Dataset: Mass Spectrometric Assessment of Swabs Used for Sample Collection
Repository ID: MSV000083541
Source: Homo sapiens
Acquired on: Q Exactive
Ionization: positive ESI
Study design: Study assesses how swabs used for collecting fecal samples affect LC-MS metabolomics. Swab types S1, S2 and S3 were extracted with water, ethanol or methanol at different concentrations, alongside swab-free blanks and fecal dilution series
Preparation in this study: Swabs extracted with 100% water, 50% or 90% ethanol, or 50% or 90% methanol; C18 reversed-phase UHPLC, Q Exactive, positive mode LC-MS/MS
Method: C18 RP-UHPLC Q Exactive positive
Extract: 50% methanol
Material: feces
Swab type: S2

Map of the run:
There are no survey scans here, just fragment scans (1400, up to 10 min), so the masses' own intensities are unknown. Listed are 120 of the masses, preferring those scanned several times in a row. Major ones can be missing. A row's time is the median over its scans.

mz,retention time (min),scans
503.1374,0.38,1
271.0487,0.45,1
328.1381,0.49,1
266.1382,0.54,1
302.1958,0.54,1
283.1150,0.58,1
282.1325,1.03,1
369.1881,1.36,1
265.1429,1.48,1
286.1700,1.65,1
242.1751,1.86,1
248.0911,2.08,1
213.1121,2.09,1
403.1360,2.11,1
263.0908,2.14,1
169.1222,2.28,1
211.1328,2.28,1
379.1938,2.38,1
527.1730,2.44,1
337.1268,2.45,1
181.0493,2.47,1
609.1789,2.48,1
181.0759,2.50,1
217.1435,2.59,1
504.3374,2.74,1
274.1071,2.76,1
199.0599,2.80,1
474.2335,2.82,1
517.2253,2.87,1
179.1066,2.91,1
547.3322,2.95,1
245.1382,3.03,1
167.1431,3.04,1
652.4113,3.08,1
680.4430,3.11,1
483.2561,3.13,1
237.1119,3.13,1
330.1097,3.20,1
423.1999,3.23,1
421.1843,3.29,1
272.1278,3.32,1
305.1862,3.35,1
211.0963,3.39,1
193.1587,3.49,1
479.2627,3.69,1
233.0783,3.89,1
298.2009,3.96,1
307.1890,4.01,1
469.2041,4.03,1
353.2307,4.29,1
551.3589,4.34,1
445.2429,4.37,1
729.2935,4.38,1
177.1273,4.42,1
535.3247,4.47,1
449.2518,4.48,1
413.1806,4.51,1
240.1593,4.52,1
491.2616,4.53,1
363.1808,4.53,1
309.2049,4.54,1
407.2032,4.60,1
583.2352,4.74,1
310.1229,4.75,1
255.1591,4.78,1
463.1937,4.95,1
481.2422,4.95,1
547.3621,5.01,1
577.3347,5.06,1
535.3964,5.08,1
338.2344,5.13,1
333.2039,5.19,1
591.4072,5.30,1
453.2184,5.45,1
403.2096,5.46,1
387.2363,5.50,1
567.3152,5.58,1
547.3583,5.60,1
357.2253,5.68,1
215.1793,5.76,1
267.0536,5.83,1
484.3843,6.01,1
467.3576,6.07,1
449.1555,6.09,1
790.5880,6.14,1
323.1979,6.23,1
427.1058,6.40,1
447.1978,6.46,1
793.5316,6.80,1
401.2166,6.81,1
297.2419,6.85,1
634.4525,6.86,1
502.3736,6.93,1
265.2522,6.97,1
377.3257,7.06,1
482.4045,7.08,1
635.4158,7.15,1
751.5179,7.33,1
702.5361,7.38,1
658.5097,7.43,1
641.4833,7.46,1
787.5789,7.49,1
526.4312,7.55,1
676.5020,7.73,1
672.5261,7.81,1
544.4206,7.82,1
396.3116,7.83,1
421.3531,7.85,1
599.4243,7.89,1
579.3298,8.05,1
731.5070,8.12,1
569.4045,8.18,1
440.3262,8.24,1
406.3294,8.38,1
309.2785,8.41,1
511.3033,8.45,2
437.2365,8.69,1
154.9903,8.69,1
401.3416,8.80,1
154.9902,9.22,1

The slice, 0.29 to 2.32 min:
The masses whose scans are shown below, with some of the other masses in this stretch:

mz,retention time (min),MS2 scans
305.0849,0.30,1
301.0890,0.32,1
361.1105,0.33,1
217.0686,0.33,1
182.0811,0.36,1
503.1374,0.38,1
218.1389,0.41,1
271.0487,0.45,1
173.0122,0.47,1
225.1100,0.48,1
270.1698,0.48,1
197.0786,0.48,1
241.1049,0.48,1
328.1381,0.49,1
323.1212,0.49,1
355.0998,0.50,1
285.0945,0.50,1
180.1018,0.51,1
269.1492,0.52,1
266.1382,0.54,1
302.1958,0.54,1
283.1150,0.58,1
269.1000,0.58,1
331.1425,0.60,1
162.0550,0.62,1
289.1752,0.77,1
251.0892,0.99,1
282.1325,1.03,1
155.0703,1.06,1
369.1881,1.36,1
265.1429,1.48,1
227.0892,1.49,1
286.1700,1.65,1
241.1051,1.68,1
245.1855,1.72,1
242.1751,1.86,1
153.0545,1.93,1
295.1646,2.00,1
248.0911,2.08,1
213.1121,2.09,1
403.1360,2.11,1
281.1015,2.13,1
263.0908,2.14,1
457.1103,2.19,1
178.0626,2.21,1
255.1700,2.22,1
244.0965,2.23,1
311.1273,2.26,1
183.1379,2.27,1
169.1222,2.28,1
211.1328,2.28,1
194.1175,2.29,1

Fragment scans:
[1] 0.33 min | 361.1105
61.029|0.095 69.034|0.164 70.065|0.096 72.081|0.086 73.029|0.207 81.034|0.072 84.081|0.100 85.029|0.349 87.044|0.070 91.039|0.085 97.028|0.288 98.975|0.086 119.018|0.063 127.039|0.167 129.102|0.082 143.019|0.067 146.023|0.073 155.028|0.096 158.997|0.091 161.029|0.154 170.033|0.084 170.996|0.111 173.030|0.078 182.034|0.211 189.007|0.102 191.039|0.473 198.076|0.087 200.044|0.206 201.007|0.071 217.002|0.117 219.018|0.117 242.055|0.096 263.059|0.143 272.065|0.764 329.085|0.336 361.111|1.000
Neutral losses: CH4O to 329.085. Low-mass fragments fit 127.039 C6H7O3+, 97.028 C5H5O2+, 91.039 C3H7O3+, 87.044 C4H7O2+, 85.029 C4H5O2+, 84.081 C5H10N+, 81.034 C5H5O+, 73.029 C3H5O2+, 72.081 C4H10N+, 70.065 C4H8N+, 69.034 C4H5O+, 61.029 C2H5O2+.

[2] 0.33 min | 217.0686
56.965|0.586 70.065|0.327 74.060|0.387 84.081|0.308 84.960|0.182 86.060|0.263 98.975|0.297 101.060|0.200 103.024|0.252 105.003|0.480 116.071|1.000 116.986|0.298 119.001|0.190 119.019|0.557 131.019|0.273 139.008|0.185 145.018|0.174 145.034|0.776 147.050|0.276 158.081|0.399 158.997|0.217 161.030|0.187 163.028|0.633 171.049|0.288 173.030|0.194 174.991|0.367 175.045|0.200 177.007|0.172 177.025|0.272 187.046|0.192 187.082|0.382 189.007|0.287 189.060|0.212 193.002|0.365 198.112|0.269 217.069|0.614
Low-mass fragments fit 101.060 C5H9O2+, 86.060 C4H8NO+, 74.060 C3H8NO+, 70.065 C4H8N+. Often a marker: 70.065 (proline immonium); isomers are possible.

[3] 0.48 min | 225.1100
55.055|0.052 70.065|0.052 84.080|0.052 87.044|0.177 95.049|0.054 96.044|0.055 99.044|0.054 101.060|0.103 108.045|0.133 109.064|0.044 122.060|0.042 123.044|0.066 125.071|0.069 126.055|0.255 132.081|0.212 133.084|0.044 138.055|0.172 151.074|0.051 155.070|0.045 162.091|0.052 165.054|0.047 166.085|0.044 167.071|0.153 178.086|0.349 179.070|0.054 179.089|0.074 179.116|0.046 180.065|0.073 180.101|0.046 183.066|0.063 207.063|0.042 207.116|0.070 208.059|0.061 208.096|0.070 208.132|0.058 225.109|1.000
Low-mass fragments fit 132.081 C9H10N+, 101.060 C5H9O2+, 87.044 C4H7O2+, 84.080 C5H10N+, 70.065 C4H8N+, 55.055 C4H7+.

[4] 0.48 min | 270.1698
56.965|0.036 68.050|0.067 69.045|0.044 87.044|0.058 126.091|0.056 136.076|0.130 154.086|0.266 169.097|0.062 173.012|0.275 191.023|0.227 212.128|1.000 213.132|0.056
Formula candidates: C14H24NO4+, score 0.76. Top candidate: [M+H]+ of C14H23NO4. Under C14H24NO4+: assigned ions: 212.128 C11H18NO3+, 154.086 C8H12NO2+, 136.076 C8H10NO+, 126.091 C7H12NO+, 87.044 C4H7O2+, 68.050 C4H6N+.

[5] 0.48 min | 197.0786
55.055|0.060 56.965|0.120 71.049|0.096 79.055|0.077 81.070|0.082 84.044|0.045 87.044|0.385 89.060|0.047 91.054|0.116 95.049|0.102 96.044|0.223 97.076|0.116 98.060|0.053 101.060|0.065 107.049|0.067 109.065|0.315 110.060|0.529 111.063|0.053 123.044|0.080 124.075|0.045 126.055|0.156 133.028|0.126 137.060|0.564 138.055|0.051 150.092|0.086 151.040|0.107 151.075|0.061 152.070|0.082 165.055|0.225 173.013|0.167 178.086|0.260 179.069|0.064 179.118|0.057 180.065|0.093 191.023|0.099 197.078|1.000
The ion is C8H14NaO4+. This ion alone may not settle the call.

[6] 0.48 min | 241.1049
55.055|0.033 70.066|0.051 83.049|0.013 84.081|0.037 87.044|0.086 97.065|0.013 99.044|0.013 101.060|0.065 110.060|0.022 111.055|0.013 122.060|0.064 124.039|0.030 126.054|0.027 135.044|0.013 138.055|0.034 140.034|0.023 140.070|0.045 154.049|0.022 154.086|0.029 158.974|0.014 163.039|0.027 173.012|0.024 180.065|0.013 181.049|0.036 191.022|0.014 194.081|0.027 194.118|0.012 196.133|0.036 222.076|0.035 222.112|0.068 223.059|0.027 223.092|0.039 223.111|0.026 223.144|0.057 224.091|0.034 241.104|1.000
Low-mass fragments fit 122.060 C7H8NO+, 111.055 C5H7N2O+, 101.060 C5H9O2+, 87.044 C4H7O2+, 84.081 C5H10N+, 83.049 C5H7O+, 70.066 C4H8N+, 55.055 C4H7+. Often a marker: 84.081 (lysine or pipecolate immonium), 70.066 (proline immonium); isomers are possible.

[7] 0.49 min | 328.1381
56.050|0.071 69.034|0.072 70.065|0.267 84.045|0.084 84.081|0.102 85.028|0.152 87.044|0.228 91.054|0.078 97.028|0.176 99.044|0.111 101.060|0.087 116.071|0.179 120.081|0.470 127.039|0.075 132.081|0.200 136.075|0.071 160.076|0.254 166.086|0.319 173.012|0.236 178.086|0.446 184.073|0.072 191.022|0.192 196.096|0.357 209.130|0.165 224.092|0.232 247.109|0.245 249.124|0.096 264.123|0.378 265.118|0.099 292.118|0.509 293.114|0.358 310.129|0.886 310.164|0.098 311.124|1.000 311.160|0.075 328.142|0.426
Tentative composition C15H22NO7+. Estimated probability 0.82.
Fragment ions: 56.050 = C3H6N+ | 69.034 = C4H5O+ | 70.065 = C4H8N+ | 84.045 = C4H6NO+ | 84.081 = C5H10N+ | 85.028 = C4H5O2+ | 87.044 = C4H7O2+ | 91.054 = C7H7+ | 97.028 = C5H5O2+ | 99.044 = C5H7O2+ | 101.060 = C5H9O2+ | 116.071 = C5H10NO2+ | 120.081 = C8H10N+ | 127.039 = C6H7O3+ | 132.081 = C9H10N+ (loss of C6H12O7) | 136.075 = C8H10NO+ (loss of C7H12O6) | 160.076 = C10H10NO+ (loss of C5H12O6) | 166.086 = C9H12NO2+ (loss of C6H10O5) | 178.086 = C10H12NO2+ (loss of C5H10O5) | 224.092 = C11H14NO4+ (loss of C4H8O3) | 264.123 = C14H18NO4+ (loss of CH2O2 + H2O) | 292.118 = C15H18NO5+ (loss of 2 H2O) | 310.129 = C15H20NO6+ (loss of H2O) | 328.142 = C15H22NO7+ (precursor)

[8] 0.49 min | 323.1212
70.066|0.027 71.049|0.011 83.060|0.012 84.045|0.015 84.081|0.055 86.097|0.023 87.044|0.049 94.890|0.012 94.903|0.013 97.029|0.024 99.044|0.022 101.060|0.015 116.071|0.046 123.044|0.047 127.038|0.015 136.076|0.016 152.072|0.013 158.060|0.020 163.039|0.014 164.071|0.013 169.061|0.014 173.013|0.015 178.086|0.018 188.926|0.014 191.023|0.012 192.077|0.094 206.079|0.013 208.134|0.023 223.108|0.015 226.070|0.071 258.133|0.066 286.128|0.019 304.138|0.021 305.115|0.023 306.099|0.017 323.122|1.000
Tentative composition C13H20N2NaO6+. This ion alone may not settle the call. Estimated probability 0.82.
Fragment ions: 70.066 = C4H8N+ | 71.049 = C4H7O+ | 83.060 = C4H7N2+ | 84.045 = C4H6NO+ | 84.081 = C5H10N+ | 86.097 = C5H12N+ | 87.044 = C4H7O2+ | 97.029 = C5H5O2+ | 99.044 = C5H7O2+ | 101.060 = C5H9O2+ | 116.071 = C5H10NO2+ | 123.044 = C7H7O2+ | 136.076 = C8H10NO+ (loss of C5H10NNaO5) | 158.060 = C10H8NO+ | 163.039 = C9H7O3+ | 164.071 = C9H10NO2+ (loss of C4H10NNaO4) | 169.061 = C7H9N2O3+ (loss of C6H11NaO3) | 178.086 = C10H12NO2+ (loss of C3H8NNaO4) | 206.079 = C9H13NNaO3+ (loss of C4H7NO3) | 208.134 = C12H18NO2+ (loss of CH2NNaO4) | 223.108 = C11H15N2O3+ (loss of C2H5NaO3) | 226.070 = C8H13NNaO5+ (loss of C5H7NO) | 258.133 = C12H20NO5+ (loss of CNNaO) | 286.128 = C13H20NO6+ (loss of NNa) | 323.122 = C13H20N2NaO6+ (precursor)

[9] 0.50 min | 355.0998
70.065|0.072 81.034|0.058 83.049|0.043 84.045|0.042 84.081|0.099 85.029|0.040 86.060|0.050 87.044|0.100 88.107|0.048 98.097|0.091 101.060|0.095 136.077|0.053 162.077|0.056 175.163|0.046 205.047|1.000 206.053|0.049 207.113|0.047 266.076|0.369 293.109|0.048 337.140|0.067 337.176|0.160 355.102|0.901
C14H20NaO9+; most likely C14H20O9 as [M+Na]+. No structure assigned. Estimated probability 0.92. Class: Organooxygen compounds. A better scan would help confirm this.
Candidates for C14H20O9 [M+Na]+, with the chance of each: Koaburaside, COc1cc(OC2OC(CO)C(O)C(O)C2O)cc(OC)c1O: 10% | Leonuriside A, COc1cc(O)cc(OC)c1OC1OC(CO)C(O)C(O)C1O: 6% | other: 84%
Fragment ions: 81.034 = C5H5O+ | 83.049 = C5H7O+ | 87.044 = C4H7O2+ | 101.060 = C5H9O2+ | 205.047 = C9H10NaO4+ (loss of C5H10O5) | 266.076 = C11H15NaO6+• | 355.102 = C14H20NaO9+ (precursor)

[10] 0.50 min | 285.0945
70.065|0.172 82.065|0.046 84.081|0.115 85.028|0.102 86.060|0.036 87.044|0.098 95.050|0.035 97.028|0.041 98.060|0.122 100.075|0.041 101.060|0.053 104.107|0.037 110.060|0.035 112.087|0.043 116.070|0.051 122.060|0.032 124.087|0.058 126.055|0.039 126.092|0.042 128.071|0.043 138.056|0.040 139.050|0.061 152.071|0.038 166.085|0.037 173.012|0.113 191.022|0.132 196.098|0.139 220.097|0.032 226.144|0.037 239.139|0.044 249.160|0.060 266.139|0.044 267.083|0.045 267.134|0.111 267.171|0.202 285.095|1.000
Low-mass fragments fit 139.050 C6H7N2O2+, 138.056 C7H8NO2+, 128.071 C6H10NO2+, 126.092 C7H12NO+, 126.055 C6H8NO2+, 116.070 C5H10NO2+, 110.060 C6H8NO+, 104.107 C5H14NO+, 101.060 C5H9O2+, 98.060 C5H8NO+, 97.028 C5H5O2+, 95.050 C6H7O+, 87.044 C4H7O2+, 86.060 C4H8NO+, 85.028 C4H5O2+, 84.081 C5H10N+, 82.065 C5H8N+, 70.065 C4H8N+. Often a marker: 104.107 (choline), 84.081 (lysine or pipecolate immonium), 70.065 (proline immonium); isomers are possible.

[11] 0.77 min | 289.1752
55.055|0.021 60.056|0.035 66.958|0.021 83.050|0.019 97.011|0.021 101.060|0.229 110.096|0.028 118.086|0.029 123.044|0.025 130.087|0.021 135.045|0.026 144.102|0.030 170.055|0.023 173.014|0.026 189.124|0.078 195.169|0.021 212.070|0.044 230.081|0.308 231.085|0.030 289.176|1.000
The ion is C13H25N2O5+. A better scan would help confirm this.

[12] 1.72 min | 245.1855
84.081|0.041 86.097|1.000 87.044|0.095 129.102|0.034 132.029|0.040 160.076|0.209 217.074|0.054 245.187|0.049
[M+H]+ of C12H24N2O3; a weak lead is Leucylleucine, CC(C)CC(N)C(=O)NC(CC(C)C)C(=O)O or something close to it. Estimated probability 0.60. Class: Carboxylic acids and derivatives.
Candidates for C12H24N2O3 [M+H]+, with the chance of each: Leucylleucine, CC(C)CC(N)C(=O)NC(CC(C)C)C(=O)O: 29% | H-Leu-Ile-OH, CCC(C)C(NC(=O)C(N)CC(C)C)C(=O)O: 9% | 2-[[(2S)-2-amino-4-methylpentanoyl]amino]hexanoic acid, CCCCC(NC(=O)C(N)CC(C)C)C(=O)O: 8% | H-Ile-Leu-OH, CCC(C)C(N)C(=O)NC(CC(C)C)C(=O)O: 4% | other: 50%
Fragment ions: 84.081 = C5H10N+ (loss of C7H15NO3) | 86.097 = C5H12N+ (loss of C7H13NO3) | 87.044 = C4H7O2+ (loss of C8H18N2O) | 245.187 = C12H25N2O3+ (precursor)

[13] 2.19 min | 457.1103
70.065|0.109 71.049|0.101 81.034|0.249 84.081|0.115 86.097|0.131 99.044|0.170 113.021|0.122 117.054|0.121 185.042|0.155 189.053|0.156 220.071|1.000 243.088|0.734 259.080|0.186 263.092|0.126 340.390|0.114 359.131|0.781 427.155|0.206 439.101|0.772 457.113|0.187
Likely flavin mononucleotide, Cc1cc2nc3c(O)nc(=O)nc-3n(CC(O)C(O)C(O)COP(=O)(O)O)c2cc1C (C17H21N4O9P, [M+H]+). Estimated probability 0.80. Class: Pteridines and derivatives.
Candidates for C17H21N4O9P [M+H]+, with the chance of each: flavin mononucleotide, Cc1cc2nc3c(O)nc(=O)nc-3n(CC(O)C(O)C(O)COP(=O)(O)O)c2cc1C: 80% | Cc1cc2nc3c(=O)[nH]c(=O)nc-3n(CC(O)C(OP(=O)(O)O)C(O)CO)c2cc1C: 4% | other: 16%
Fragment ions: 70.065 = C4H8N+ | 71.049 = C4H7O+ | 81.034 = C5H5O+ | 84.081 = C5H10N+ | 86.097 = C5H12N+ | 99.044 = C5H7O2+ | 117.054 = C5H9O3+ | 189.053 = C4H14O6P+ | 220.071 = C10H10N3O3+ | 259.080 = C5H16N4O6P+ (loss of C12H6O3) | 439.101 = C17H20N4O8P+ (loss of H2O) | 457.113 = C17H22N4O9P+ (precursor)

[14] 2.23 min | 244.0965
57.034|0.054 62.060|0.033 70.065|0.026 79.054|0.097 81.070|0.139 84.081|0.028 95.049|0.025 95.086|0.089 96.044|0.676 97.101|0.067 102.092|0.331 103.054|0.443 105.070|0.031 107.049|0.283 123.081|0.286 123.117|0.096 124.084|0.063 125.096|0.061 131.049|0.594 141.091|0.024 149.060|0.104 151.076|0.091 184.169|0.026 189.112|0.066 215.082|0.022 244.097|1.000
[M]+ of C14H14NO3; best candidate, uncertain: 2-(3-hydroxypyridin-1-ium-1-yl)-3-phenylpropanoate, O=C(O)C(Cc1ccccc1)[n+]1cccc(O)c1. Estimated probability 0.64.
Candidates for C14H14NO3 [M]+, with the chance of each: 2-(3-hydroxypyridin-1-ium-1-yl)-3-phenylpropanoate, O=C(O)C(Cc1ccccc1)[n+]1cccc(O)c1: 64% | other: 36%
Fragment ions: 57.034 = C3H5O+ (loss of C11H9NO2) | 62.060 = C2H8NO+ (loss of C12H6O2) | 79.054 = C6H7+ (loss of C8H7NO3) | 81.070 = C6H9+ (loss of C8H5NO3) | 96.044 = C5H6NO+ (loss of C9H8O2) | 103.054 = C8H7+ (loss of C6H7NO3) | 105.070 = C8H9+ (loss of C6H5NO3) | 107.049 = C7H7O+ (loss of C7H7NO2) | 123.081 = C8H11O+ (loss of C6H3NO2) | 131.049 = C9H7O+ (loss of C5H7NO2) | 149.060 = C9H9O2+ (loss of C5H5NO) | 151.076 = C9H11O2+ (loss of C5H3NO) | 244.097 = C14H14NO3+ (precursor)

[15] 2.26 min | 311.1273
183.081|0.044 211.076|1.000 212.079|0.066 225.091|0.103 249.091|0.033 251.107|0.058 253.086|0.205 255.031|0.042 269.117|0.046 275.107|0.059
C19H19O4+; most likely C19H18O4 as [M+H]+. No structure assigned. Estimated probability 0.80.
Candidates for C19H18O4 [M+H]+, with the chance of each: O=C1CCc2ccc(O)c(c2)-c2cc(ccc2O)CCC(=O)C1 (in silico): 11% | O=C1C=CC(O)Cc2ccc(O)c(c2)-c2cc(ccc2O)CC1: 6% | other: 83%
Fragment ions: 183.081 = C13H11O+ (loss of C6H8O3) | 211.076 = C14H11O2+ (loss of C5H8O2) | 225.091 = C15H13O2+ (loss of C4H6O2) | 251.107 = C17H15O2+ (loss of C2H4O2) | 253.086 = C16H13O3+ (loss of C3H6O) | 269.117 = C17H17O3+ (loss of C2H2O) | 275.107 = C19H15O2+ (loss of 2 H2O)

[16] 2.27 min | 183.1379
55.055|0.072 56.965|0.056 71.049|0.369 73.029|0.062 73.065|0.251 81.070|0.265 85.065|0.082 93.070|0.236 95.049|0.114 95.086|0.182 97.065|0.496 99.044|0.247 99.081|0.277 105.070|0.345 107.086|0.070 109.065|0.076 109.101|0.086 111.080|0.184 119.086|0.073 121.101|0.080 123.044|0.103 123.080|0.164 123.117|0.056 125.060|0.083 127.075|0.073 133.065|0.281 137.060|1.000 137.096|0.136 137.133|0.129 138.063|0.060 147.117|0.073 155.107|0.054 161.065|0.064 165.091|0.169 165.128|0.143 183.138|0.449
C11H19O2+; most likely C11H18O2 as [M+H]+. No structure assigned. Estimated probability 0.81.
Fragment ions: 55.055 = C4H7+ (loss of C7H12O2) | 71.049 = C4H7O+ (loss of C7H12O) | 73.029 = C3H5O2+ (loss of C8H14) | 73.065 = C4H9O+ (loss of C7H10O) | 81.070 = C6H9+ (loss of C5H10O2) | 85.065 = C5H9O+ (loss of C6H10O) | 93.070 = C7H9+ (loss of C4H10O2) | 95.049 = C6H7O+ (loss of C5H12O) | 95.086 = C7H11+ (loss of C4H8O2) | 97.065 = C6H9O+ (loss of C5H10O) | 99.044 = C5H7O2+ (loss of C6H12) | 99.081 = C6H11O+ (loss of C5H8O) | 105.070 = C8H9+ | 107.086 = C8H11+ (loss of C3H8O2) | 109.065 = C7H9O+ (loss of C4H10O) | 109.101 = C8H13+ (loss of C3H6O2) | 111.080 = C7H11O+ (loss of C4H8O) | 119.086 = C9H11+ | 121.101 = C9H13+ (loss of C2H6O2) | 123.080 = C8H11O+ (loss of C3H8O) | 123.117 = C9H15+ (loss of C2H4O2) | 125.060 = C7H9O2+ (loss of C4H10) | 127.075 = C7H11O2+ (loss of C4H8) | 137.096 = C9H13O+ (loss of C2H6O) | 137.133 = C10H17+ (loss of CH2O2) | 147.117 = C11H15+ (loss of 2 H2O) | 155.107 = C9H15O2+ (loss of C2H4) | 165.128 = C11H17O+ (loss of H2O) | 183.138 = C11H19O2+ (precursor)

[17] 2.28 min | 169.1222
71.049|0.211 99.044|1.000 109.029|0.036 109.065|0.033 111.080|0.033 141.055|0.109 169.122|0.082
C10H17O2+; most likely C10H16O2 as [M+H]+. No structure assigned. Estimated probability 0.86.
Fragment ions: 71.049 = C4H7O+ (loss of C6H10O) | 99.044 = C5H7O2+ (loss of C5H10) | 169.122 = C10H17O2+ (precursor)

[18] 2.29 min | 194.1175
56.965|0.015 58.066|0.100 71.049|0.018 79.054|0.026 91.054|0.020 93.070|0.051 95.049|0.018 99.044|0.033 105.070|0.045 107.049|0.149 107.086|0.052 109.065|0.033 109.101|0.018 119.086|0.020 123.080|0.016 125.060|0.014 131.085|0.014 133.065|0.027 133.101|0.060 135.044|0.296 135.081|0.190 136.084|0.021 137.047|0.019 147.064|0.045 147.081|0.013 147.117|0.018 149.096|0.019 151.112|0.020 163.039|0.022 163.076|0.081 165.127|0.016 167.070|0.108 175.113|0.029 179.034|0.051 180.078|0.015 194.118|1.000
C11H16NO2+; most likely C11H15NO2 as [M+H]+. No structure assigned. Estimated probability 0.85.
Candidates for C11H15NO2 [M+H]+, with the chance of each: 3,4-Methylenedioxy-N-methylamphetamine (MDMA), CNC(C)Cc1ccc2c(c1)OCO2: 17% | other: 83%
Fragment ions: 58.066 = C3H8N+ (loss of C8H8O2) | 71.049 = C4H7O+ (loss of C7H9NO) | 79.054 = C6H7+ (loss of C5H9NO2) | 91.054 = C7H7+ (loss of C4H9NO2) | 93.070 = C7H9+ (loss of C4H7NO2) | 95.049 = C6H7O+ (loss of C5H9NO) | 99.044 = C5H7O2+ (loss of C6H9N) | 105.070 = C8H9+ (loss of C3H7NO2) | 107.049 = C7H7O+ (loss of C4H9NO) | 107.086 = C8H11+ (loss of C3H5NO2) | 109.065 = C7H9O+ (loss of C4H7NO) | 109.101 = C8H13+ (loss of C3H3NO2) | 119.086 = C9H11+ (loss of C2H5NO2) | 123.080 = C8H11O+ (loss of C3H5NO) | 125.060 = C7H9O2+ (loss of C4H7N) | 131.085 = C10H11+ (loss of CH5NO2) | 133.065 = C9H9O+ (loss of C2H7NO) | 133.101 = C10H13+ (loss of CH3NO2) | 135.044 = C8H7O2+ (loss of C3H9N) | 135.081 = C9H11O+ (loss of C2H5NO) | 147.081 = C10H11O+ (loss of CH5NO) | 149.096 = C10H13O+ (loss of CH3NO) | 151.112 = C10H15O+ (loss of HNCO) | 163.076 = C10H11O2+ (loss of CH5N) | 194.118 = C11H16NO2+ (precursor)

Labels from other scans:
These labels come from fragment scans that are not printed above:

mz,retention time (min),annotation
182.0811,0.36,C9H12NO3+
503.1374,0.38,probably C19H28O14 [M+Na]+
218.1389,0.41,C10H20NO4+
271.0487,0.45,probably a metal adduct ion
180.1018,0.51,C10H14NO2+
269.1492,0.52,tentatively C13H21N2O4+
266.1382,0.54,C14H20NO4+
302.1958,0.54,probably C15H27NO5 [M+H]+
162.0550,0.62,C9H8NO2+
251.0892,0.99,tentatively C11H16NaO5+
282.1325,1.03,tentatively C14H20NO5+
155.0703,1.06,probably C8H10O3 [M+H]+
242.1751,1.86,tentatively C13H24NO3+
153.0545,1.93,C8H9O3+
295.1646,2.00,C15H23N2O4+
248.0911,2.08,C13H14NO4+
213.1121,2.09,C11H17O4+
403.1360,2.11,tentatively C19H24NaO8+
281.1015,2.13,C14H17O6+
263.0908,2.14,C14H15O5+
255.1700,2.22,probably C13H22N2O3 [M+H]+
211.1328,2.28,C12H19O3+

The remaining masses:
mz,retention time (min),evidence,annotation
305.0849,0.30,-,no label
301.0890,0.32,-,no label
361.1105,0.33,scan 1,no label
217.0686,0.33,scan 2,no label
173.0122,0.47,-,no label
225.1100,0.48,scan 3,no label
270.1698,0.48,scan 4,no label
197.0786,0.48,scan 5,probably C8H14NaO4+
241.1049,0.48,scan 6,no label
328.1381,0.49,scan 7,tentatively C15H22NO7+
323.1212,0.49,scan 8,tentatively C13H20N2NaO6+
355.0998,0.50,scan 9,probably C14H20O9 [M+Na]+
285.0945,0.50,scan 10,no label
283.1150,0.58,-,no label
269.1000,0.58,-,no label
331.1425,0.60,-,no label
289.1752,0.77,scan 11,probably C13H25N2O5+
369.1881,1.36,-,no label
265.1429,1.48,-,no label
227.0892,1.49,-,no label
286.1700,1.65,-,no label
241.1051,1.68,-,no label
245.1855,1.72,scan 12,"tentatively Leucylleucine or an isomer, C12H24N2O3 [M+H]+"
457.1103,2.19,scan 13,"likely flavin mononucleotide, C17H21N4O9P [M+H]+"
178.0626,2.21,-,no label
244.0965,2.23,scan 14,"tentatively 2-(3-hydroxypyridin-1-ium-1-yl)-3-phenylpropanoate, C14H14NO3 [M]+"
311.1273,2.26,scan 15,probably C19H18O4 [M+H]+
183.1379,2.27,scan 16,probably C11H18O2 [M+H]+
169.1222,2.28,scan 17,probably C10H16O2 [M+H]+
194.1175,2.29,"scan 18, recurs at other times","probably C11H15NO2 [M+H]+ (perhaps background, or a peak's tail)"